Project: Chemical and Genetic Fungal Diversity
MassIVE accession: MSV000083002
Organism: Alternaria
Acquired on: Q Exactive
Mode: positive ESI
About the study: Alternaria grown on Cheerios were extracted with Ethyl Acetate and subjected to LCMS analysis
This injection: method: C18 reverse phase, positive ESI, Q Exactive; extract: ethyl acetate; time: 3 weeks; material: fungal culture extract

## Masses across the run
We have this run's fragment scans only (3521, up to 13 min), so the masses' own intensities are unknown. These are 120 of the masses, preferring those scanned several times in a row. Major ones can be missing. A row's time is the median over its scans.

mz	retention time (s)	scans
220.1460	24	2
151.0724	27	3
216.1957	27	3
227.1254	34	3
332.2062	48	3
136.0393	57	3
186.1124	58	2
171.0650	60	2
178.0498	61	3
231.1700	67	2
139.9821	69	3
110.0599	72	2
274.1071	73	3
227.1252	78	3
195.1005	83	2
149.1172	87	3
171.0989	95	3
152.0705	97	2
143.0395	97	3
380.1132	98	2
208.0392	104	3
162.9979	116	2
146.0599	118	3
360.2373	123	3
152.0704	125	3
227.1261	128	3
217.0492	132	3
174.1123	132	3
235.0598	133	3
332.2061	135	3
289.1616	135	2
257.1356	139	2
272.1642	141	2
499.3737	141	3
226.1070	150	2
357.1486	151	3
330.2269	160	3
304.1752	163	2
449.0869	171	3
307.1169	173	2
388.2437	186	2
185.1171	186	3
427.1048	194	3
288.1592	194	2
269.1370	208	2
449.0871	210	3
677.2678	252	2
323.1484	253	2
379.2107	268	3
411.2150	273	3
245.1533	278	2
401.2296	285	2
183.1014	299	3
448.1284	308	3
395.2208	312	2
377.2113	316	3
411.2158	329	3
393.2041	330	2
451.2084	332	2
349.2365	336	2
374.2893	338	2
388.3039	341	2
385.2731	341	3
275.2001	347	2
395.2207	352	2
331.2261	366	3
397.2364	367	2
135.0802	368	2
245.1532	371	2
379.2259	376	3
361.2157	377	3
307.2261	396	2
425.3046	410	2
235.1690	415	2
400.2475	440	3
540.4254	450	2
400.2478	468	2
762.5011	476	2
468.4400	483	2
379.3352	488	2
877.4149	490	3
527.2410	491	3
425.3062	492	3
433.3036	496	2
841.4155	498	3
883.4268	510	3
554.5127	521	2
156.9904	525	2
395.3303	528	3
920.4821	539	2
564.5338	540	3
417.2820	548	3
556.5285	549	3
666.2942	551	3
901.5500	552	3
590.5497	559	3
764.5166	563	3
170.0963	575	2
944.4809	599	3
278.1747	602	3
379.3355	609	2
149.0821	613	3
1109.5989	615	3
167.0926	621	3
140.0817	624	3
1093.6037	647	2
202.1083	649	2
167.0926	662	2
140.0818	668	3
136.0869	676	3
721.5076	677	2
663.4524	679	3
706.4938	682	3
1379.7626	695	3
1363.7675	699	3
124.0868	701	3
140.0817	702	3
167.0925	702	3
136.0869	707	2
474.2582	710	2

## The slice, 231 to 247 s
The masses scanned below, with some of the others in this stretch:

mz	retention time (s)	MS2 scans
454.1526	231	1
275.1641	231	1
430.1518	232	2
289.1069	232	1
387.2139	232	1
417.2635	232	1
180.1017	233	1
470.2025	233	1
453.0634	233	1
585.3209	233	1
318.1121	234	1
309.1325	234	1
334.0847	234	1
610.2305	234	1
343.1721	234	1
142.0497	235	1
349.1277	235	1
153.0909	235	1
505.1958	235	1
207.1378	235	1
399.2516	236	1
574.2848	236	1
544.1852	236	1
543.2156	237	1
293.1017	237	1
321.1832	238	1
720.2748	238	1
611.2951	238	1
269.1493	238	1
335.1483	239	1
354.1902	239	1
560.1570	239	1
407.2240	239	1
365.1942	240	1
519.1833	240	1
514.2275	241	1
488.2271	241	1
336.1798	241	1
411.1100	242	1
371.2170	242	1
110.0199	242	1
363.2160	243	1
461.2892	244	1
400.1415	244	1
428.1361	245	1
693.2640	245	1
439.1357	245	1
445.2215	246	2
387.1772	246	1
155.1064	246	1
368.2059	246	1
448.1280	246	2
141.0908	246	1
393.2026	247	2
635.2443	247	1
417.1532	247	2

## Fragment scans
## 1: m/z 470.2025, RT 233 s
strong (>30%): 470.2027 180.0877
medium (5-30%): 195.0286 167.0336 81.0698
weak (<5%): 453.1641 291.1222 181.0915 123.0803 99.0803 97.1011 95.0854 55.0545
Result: Fragments with one fitting formula: 81.0698 C6H9+. No formula scored well. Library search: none.

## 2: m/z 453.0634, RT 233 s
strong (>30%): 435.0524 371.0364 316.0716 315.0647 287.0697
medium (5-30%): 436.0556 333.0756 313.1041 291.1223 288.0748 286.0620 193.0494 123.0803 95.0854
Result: C23H17O8S+; most likely C23H16O8S as [M+H]+. No structure assigned. Confidence 0.74.
Peak formulas, by exact mass: m/z 193.0494 C10H9O4+; m/z 286.0620 C19H10O3+•; m/z 287.0697 C19H11O3+; m/z 315.0647 C20H11O4+; m/z 316.0716 C20H12O4+•; m/z 333.0756 C20H13O5+; m/z 435.0524 C23H15O7S+

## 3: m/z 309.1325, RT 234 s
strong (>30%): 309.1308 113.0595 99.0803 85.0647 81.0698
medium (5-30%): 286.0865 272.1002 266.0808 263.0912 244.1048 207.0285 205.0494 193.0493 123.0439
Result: Likely 11-Hydroxycurvularin, CC1CCCC(O)CC(=O)c2c(O)cc(O)cc2CC(=O)O1 or a close isomer (C16H20O6, [M+H]+). Confidence 0.75.
Chance of each structure for C16H20O6 [M+H]+: 11-Hydroxycurvularin, CC1CCCC(O)CC(=O)c2c(O)cc(O)cc2CC(=O)O1 35%; Curvulone C, CC1CCCC(CC(=O)c2c(O)cc(O)cc2CC(=O)O)O1 21%; CC1CCCC(O)CC(=O)Cc2cc(O)cc(O)c2C(=O)O1 5%; other 39%
Peak formulas, by exact mass: m/z 81.0698 C6H9+; m/z 85.0647 C5H9O+; m/z 99.0803 C6H11O+; m/z 113.0595 C6H9O2+; m/z 123.0439 C7H7O2+; m/z 193.0493 C10H9O4+; m/z 205.0494 C11H9O4+; m/z 207.0285 C10H7O5+; m/z 263.0912 C14H15O5+; m/z 309.1308 C16H21O6+ precursor

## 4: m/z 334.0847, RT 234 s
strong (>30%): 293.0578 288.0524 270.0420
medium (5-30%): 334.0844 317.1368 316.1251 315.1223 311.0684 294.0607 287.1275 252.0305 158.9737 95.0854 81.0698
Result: Fragments with one fitting formula: 95.0854 C7H11+, 81.0698 C6H9+. No formula scored well. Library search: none.

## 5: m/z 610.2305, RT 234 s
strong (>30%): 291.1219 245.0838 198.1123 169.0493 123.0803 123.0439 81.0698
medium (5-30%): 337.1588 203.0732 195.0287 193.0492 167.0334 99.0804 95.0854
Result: Fragments with one fitting formula: 169.0493 C8H9O4+, 123.0803 C8H11O+, 123.0439 C7H7O2+, 99.0804 C6H11O+, 95.0854 C7H11+, 81.0698 C6H9+. No formula scored well. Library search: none.

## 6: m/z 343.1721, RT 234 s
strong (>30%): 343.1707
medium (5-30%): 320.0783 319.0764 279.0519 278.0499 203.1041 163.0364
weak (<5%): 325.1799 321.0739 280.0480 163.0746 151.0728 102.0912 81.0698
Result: Fragments with one fitting formula: 102.0912 C5H12NO+, 81.0698 C6H9+. No formula scored well. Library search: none.

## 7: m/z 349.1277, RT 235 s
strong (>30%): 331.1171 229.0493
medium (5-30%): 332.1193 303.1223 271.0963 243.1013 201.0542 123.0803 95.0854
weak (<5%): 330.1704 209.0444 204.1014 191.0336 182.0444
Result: C18H21O7+; most likely C18H20O7 as [M+H]+. No structure assigned. Confidence 0.98.
Peak formulas, by exact mass: m/z 95.0854 C7H11+; m/z 123.0803 C8H11O+; m/z 191.0336 C10H7O4+; m/z 201.0542 C12H9O3+; m/z 209.0444 C10H9O5+; m/z 229.0493 C13H9O4+; m/z 243.1013 C15H15O3+; m/z 271.0963 C16H15O4+; m/z 303.1223 C17H19O5+; m/z 331.1171 C18H19O6+

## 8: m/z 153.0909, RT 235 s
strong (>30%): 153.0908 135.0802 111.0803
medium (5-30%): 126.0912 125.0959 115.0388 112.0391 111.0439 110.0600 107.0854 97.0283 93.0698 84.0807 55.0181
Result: Losses from the precursor: H2O to 135.0802, CO to 125.0959, C2H2O to 111.0803, CH2O2 to 107.0854. Fragments with one fitting formula: 135.0802 C9H11O+, 125.0959 C8H13O+, 111.0803 C7H11O+, 111.0439 C6H7O2+, 110.0600 C6H8NO+, 107.0854 C8H11+, 97.0283 C5H5O2+, 93.0698 C7H9+, 84.0807 C5H10N+, 55.0181 C3H3O+. Commonly read as 84.0807 (lysine or pipecolate immonium), though other structures fit. No formula scored well. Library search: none.

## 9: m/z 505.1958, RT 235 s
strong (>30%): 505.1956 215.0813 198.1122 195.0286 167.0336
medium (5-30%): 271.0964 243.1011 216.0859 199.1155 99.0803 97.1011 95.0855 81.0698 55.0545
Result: Fragments with one fitting formula: 99.0803 C6H11O+, 97.1011 C7H13+, 95.0855 C7H11+, 81.0698 C6H9+, 55.0545 C4H7+. Formula candidates: C28H29N2O7+ 0.37. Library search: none.

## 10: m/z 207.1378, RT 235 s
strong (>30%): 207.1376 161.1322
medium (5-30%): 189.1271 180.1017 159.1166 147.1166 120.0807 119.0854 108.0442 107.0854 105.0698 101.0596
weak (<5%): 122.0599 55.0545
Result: Losses from the precursor: H2O to 189.1271, CH2O2 to 161.1322, C2H4O2 to 147.1166. Fragments with one fitting formula: 161.1322 C12H17+, 159.1166 C12H15+, 147.1166 C11H15+, 119.0854 C9H11+, 107.0854 C8H11+, 105.0698 C8H9+, 101.0596 C5H9O2+, 55.0545 C4H7+. No formula scored well. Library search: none.

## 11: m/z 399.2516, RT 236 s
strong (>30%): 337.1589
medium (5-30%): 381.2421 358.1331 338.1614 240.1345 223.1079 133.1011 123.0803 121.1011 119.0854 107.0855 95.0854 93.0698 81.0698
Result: Ion formula probably C25H35O4+. This scan alone may not settle the call. Much of the strong signal is not assigned to this ion.

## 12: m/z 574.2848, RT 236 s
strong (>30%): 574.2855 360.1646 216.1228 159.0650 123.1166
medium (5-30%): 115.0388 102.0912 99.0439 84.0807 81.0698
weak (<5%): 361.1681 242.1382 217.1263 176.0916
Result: Ion formula probably C27H44NO12+. Confidence 0.78.
Peak formulas, by exact mass: m/z 81.0698 C6H9+; m/z 84.0807 C5H10N+; m/z 99.0439 C5H7O2+; m/z 102.0912 C5H12NO+; m/z 115.0388 C5H7O3+; m/z 123.1166 C9H15+; m/z 159.0650 C7H11O4+; m/z 176.0916 C7H14NO4+; m/z 216.1228 C10H18NO4+; m/z 242.1382 C12H20NO4+; m/z 360.1646 C16H26NO8+; m/z 574.2855 C27H44NO12+ precursor

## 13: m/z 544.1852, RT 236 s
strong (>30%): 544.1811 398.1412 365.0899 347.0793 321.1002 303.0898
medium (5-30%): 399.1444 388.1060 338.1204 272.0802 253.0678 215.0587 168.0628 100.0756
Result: Fragments with one fitting formula: 100.0756 C5H10NO+. No formula scored well. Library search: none.

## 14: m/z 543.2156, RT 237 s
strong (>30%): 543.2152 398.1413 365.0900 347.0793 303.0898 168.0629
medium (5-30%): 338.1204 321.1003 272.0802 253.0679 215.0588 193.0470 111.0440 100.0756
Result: C22H36N2NaO12+; most likely C22H36N2O12 as [M+Na]+. No structure assigned. This ion alone may not settle the call. Confidence 0.72.
Peak formulas, by exact mass: m/z 100.0756 C5H10NO+; m/z 111.0440 C6H7O2+; m/z 168.0629 C6H11NNaO3+; m/z 193.0470 C8H10NaO4+; m/z 253.0679 C10H14NaO6+; m/z 338.1204 C14H21NNaO7+; m/z 398.1413 C16H25NNaO9+; m/z 543.2152 C22H36N2NaO12+ precursor

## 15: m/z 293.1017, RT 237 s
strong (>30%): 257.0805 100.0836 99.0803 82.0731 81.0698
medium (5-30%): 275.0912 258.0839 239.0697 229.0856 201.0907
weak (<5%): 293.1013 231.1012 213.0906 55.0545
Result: [M+H]+ of C15H16O6, probably Altenuene, COc1cc(O)c2c(c1)C1=CC(O)C(O)CC1(C)OC2=O. Confidence 0.78.
Chance of each structure for C15H16O6 [M+H]+: Altenuene, COc1cc(O)c2c(c1)C1=CC(O)C(O)CC1(C)OC2=O 78%; other 22%
Peak formulas, by exact mass: m/z 55.0545 C4H7+; m/z 81.0698 C6H9+; m/z 99.0803 C6H11O+; m/z 201.0907 C13H13O2+; m/z 213.0906 C14H13O2+; m/z 229.0856 C14H13O3+; m/z 231.1012 C14H15O3+; m/z 239.0697 C15H11O3+; m/z 257.0805 C15H13O4+; m/z 275.0912 C15H15O5+; m/z 293.1013 C15H17O6+ precursor

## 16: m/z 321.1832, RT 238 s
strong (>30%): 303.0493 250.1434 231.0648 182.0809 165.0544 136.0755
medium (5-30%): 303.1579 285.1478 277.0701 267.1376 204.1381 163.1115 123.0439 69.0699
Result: Fragments with one fitting formula: 163.1115 C11H15O+, 123.0439 C7H7O2+, 69.0699 C5H9+. No formula scored well. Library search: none.

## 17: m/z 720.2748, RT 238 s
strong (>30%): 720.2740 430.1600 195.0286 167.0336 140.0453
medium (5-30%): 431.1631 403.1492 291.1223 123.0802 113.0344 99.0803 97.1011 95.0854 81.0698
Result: Fragments with one fitting formula: 140.0453 C5H6N3O2+, 123.0802 C8H11O+, 113.0344 C4H5N2O2+, 99.0803 C6H11O+, 97.1011 C7H13+, 95.0854 C7H11+, 81.0698 C6H9+. Formula candidates: C37H42N3O12+ 0.16. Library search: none.

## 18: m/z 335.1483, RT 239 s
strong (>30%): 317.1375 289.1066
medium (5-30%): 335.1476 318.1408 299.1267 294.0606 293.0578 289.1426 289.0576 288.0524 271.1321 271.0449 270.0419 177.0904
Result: C18H23O6+; most likely C18H22O6 as [M+H]+. No structure assigned. Confidence 0.81.
Chance of each structure for C18H22O6 [M+H]+: CCc1oc(=O)cc2c1CC1OC(=O)C3(C)CC(O)C(O)C2(C)C13 5%; CCc1oc(=O)cc2c1CC1OC(=O)C3(C)C(O)CC(O)C2(C)C13 3%; CC(O)c1oc(=O)cc2c1CC1OC(=O)C3(C)CCC(O)C2(C)C13 3%; other 89%
Peak formulas, by exact mass: m/z 177.0904 C11H13O2+; m/z 271.1321 C17H19O3+; m/z 289.1066 C16H17O5+; m/z 289.1426 C17H21O4+; m/z 299.1267 C18H19O4+; m/z 317.1375 C18H21O5+; m/z 335.1476 C18H23O6+ precursor

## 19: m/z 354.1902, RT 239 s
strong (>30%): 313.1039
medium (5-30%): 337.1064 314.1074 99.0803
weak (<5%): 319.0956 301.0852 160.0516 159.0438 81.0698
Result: Composition C18H28NO6+; not identified further. This scan alone may not settle the call. Much of the strong signal is not assigned to this ion.

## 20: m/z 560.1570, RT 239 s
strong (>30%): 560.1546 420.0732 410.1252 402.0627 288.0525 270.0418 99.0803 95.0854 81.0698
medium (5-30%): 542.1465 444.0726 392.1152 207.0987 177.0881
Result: Losses from the precursor: H2O to 542.1465. Fragments with one fitting formula: 99.0803 C6H11O+, 95.0854 C7H11+, 81.0698 C6H9+. No formula scored well. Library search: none.

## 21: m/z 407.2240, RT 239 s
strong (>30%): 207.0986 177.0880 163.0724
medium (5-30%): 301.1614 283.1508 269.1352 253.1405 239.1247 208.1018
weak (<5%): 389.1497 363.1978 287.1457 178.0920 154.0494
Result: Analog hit: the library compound | COCN(CO)c1nc(N(COC)COC)nc(N(COC)COC)n1 | [M+H]+ | delta +30.0106 | +CH2O. That gives C15H30N6O7 ([M+H]+). The link is tentative.
Peak formulas, by exact mass: m/z 163.0724 C6H7N6+; m/z 177.0880 C7H9N6+; m/z 207.0986 C8H11N6O+; m/z 287.1457 C10H19N6O4+; m/z 301.1614 C11H21N6O4+

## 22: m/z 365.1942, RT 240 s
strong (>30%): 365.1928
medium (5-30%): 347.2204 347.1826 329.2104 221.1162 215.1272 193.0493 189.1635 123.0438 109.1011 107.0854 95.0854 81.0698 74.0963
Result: C18H30NaO6+; most likely C18H30O6 as [M+Na]+. No structure assigned. This scan alone may not settle the call. Confidence 0.89.
Chance of each structure for C18H30O6 [M+Na]+: 2,3-Dinor-TXB2 (LMFA03030003), CCCCCC(O)C=CC1OC(O)CC(O)C1CC=CCC(=O)O 13%; 2,3-Dinor-6-keto-prostaglandin F1 a, CCCCCC(O)C=CC1C(O)CC(O)C1CC(=O)CCC(=O)O 5%; CCC=CCC1OC(C(O)C=CC(O)CCCCC(=O)O)CC1O 3%; CCC(O)C=CC1OC(C(O)CC=CCCCCC(=O)O)CC1O (in silico) 3%; other 76%
Peak formulas, by exact mass: m/z 81.0698 C6H9+; m/z 95.0854 C7H11+; m/z 107.0854 C8H11+; m/z 109.1011 C8H13+; m/z 123.0438 C7H7O2+; m/z 189.1635 C14H21+; m/z 193.0493 C10H9O4+; m/z 215.1272 C11H19O4+; m/z 221.1162 C13H17O3+; m/z 347.1826 C18H28NaO5+; m/z 365.1928 C18H30NaO6+ precursor

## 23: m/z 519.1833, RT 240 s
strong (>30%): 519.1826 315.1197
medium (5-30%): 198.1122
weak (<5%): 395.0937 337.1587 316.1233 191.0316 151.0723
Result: Ion formula probably C24H32NaO11+. Confidence 0.81.
Peak formulas, by exact mass: m/z 191.0316 C8H8NaO4+; m/z 315.1197 C16H20NaO5+; m/z 519.1826 C24H32NaO11+ precursor

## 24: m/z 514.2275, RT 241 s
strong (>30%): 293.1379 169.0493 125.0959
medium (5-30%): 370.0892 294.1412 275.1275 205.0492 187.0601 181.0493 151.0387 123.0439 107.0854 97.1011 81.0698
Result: C24H36NO11+; most likely C24H32O11 as [M+NH4]+. No structure assigned. Confidence 0.98.
Peak formulas, by exact mass: m/z 81.0698 C6H9+; m/z 97.1011 C7H13+; m/z 107.0854 C8H11+; m/z 123.0439 C7H7O2+; m/z 125.0959 C8H13O+; m/z 151.0387 C8H7O3+; m/z 169.0493 C8H9O4+; m/z 181.0493 C9H9O4+; m/z 187.0601 C8H11O5+; m/z 205.0492 C11H9O4+; m/z 275.1275 C16H19O4+; m/z 293.1379 C16H21O5+

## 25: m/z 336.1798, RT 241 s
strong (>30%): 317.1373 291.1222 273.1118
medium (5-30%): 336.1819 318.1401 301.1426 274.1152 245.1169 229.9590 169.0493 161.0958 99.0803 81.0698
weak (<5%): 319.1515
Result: C18H26NO5+; most likely C18H22O5 as [M+NH4]+. No structure assigned. Confidence 0.95.
Peak formulas, by exact mass: m/z 81.0698 C6H9+; m/z 99.0803 C6H11O+; m/z 161.0958 C11H13O+; m/z 169.0493 C8H9O4+; m/z 245.1169 C15H17O3+; m/z 273.1118 C16H17O4+; m/z 291.1222 C16H19O5+; m/z 301.1426 C18H21O4+; m/z 336.1819 C18H26NO5+ precursor

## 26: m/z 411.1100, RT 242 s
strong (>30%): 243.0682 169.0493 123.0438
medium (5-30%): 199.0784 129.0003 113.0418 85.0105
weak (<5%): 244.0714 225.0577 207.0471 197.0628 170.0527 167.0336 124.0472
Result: C19H23O8S+; most likely C19H22O8S as [M+H]+. No structure assigned. Confidence 0.98.
Chance of each structure for C19H22O8S [M+H]+: Cyclothiocurvularin A, CC1CCCC2SCC(O)(C(=O)O)C2C(=O)c2c(O)cc(O)cc2CC(=O)O1 31%; other 69%
Peak formulas, by exact mass: m/z 85.0105 C4H5S+; m/z 113.0418 C6H9S+; m/z 123.0438 C7H7O2+; m/z 129.0003 C5H5O2S+; m/z 169.0493 C8H9O4+; m/z 199.0784 C10H15O2S+; m/z 243.0682 C11H15O4S+

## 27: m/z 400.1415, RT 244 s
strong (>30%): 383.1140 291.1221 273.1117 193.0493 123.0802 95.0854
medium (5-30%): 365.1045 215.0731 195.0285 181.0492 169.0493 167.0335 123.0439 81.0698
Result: C18H26NO7S+; most likely C18H22O7S as [M+NH4]+. No structure assigned. Confidence 1.00.
Chance of each structure for C18H22O7S [M+NH4]+: CC1CCCC(SCC(=O)O)CC(=O)c2c(O)cc(O)cc2CC(=O)O1 (in silico) 16%; other 84%
Peak formulas, by exact mass: m/z 81.0698 C6H9+; m/z 95.0854 C7H11+; m/z 123.0439 C7H7O2+; m/z 123.0802 C8H11O+; m/z 167.0335 C8H7O4+; m/z 169.0493 C8H9O4+; m/z 181.0492 C9H9O4+; m/z 193.0493 C10H9O4+; m/z 195.0285 C9H7O5+; m/z 215.0731 C10H15O3S+; m/z 273.1117 C16H17O4+; m/z 291.1221 C16H19O5+; m/z 365.1045 C18H21O6S+

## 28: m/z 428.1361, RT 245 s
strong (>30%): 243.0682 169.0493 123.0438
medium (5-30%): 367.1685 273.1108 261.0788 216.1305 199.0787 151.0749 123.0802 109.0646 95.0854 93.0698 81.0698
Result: Elutes with scan 26, and the two masses fit one molecule, C19H22O8S, as [M+H]+ there and [M+NH4]+ here. That would make the ion C19H26NO8S+.
Chance of each structure for C19H22O8S [M+NH4]+: Cyclothiocurvularin A, CC1CCCC2SCC(O)(C(=O)O)C2C(=O)c2c(O)cc(O)cc2CC(=O)O1 9%; CC1CCCC(SCC(=O)C(=O)O)CC(=O)c2c(O)cc(O)cc2CC(=O)O1 (in silico) 4%; other 87%
Peak formulas, by exact mass: m/z 81.0698 C6H9+; m/z 93.0698 C7H9+; m/z 95.0854 C7H11+; m/z 109.0646 C7H9O+; m/z 123.0438 C7H7O2+; m/z 123.0802 C8H11O+; m/z 151.0749 C9H11O2+; m/z 169.0493 C8H9O4+; m/z 199.0787 C10H15O2S+; m/z 243.0682 C11H15O4S+; m/z 261.0788 C11H17O5S+; m/z 273.1108 C16H17O4+

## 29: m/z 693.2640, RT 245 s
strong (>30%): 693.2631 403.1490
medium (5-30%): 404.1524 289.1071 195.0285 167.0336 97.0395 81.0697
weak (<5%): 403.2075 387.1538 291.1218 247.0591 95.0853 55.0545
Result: Fragments with one fitting formula: 97.0395 C4H5N2O+, 95.0853 C7H11+, 81.0697 C6H9+, 55.0545 C4H7+. Formula candidates: C36H41N2O12+ 0.25. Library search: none.

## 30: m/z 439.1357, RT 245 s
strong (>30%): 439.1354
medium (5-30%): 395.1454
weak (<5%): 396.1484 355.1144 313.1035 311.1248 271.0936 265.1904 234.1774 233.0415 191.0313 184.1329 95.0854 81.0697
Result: C22H24NaO8+; most likely C22H24O8 as [M+Na]+. No structure assigned. Confidence 0.97.
Peak formulas, by exact mass: m/z 81.0697 C6H9+; m/z 95.0854 C7H11+; m/z 191.0313 C8H8NaO4+; m/z 233.0415 C10H10NaO5+; m/z 271.0936 C14H16NaO4+; m/z 311.1248 C17H20NaO4+; m/z 313.1035 C16H18NaO5+; m/z 355.1144 C18H20NaO6+; m/z 395.1454 C21H24NaO6+; m/z 439.1354 C22H24NaO8+ precursor

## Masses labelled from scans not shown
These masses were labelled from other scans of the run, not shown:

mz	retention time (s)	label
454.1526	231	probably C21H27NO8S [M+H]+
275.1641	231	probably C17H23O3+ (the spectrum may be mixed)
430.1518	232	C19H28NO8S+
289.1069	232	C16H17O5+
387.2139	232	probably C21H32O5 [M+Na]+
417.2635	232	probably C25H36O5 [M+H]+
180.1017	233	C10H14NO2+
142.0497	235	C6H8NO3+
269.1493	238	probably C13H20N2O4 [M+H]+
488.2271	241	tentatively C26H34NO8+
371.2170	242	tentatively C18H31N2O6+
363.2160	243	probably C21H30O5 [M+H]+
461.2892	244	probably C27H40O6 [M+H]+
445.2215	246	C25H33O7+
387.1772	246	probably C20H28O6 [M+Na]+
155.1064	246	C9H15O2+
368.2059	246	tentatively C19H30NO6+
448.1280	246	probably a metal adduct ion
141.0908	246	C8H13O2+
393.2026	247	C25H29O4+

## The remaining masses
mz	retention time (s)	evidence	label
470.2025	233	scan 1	unknown
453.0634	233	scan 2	probably C23H16O8S [M+H]+
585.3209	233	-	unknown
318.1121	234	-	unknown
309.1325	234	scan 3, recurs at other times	likely 11-Hydroxycurvularin or an isomer, C16H20O6 [M+H]+ (perhaps background, or a peak's tail)
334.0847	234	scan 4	unknown
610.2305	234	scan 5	unknown
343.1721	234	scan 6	unknown
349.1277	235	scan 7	probably C18H20O7 [M+H]+
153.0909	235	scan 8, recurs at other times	unknown (perhaps background, or a peak's tail)
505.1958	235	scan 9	unknown
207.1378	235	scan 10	unknown
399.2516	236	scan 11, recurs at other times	tentatively C25H35O4+ (the spectrum may be mixed) (perhaps background, or a peak's tail)
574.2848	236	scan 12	tentatively C27H44NO12+
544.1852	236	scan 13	unknown
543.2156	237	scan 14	probably C22H36N2O12 [M+Na]+
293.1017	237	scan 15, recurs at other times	likely Altenuene, C15H16O6 [M+H]+ (perhaps background, or a peak's tail)
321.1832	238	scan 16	unknown
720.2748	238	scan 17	unknown
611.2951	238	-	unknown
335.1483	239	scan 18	probably C18H22O6 [M+H]+
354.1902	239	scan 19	probably C18H28NO6+ (the spectrum may be mixed)
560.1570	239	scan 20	unknown
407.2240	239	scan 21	probably C15H30N6O7 [M+H]+
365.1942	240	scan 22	probably C18H30O6 [M+Na]+
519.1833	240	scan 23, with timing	probably [M+Na]+ of the molecule that gives 514.2275 (C24H32O11)
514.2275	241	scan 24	probably C24H32O11 [M+NH4]+
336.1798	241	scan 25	probably C18H22O5 [M+NH4]+
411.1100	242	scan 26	probably C19H22O8S [M+H]+
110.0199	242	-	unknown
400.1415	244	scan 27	probably C18H22O7S [M+NH4]+
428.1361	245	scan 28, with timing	probably [M+NH4]+ of the molecule that gives 411.1100 (C19H22O8S)
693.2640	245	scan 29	unknown
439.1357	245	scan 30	probably C22H24O8 [M+Na]+
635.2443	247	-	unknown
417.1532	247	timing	probably [M+H]+ of the molecule that gives 439.1357 (C22H24O8)

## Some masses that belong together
- At 241 s, 2 masses probably come from one molecule, C24H32O11: 514.2275 [M+NH4]+ and 519.1833 [M+Na]+.
- At 242 s, 2 masses probably come from one molecule, C19H22O8S: 411.1100 [M+H]+ and 428.1361 [M+NH4]+.
- At 245 s, 2 masses probably come from one molecule, C22H24O8: 439.1357 [M+Na]+ and 417.1532 [M+H]+.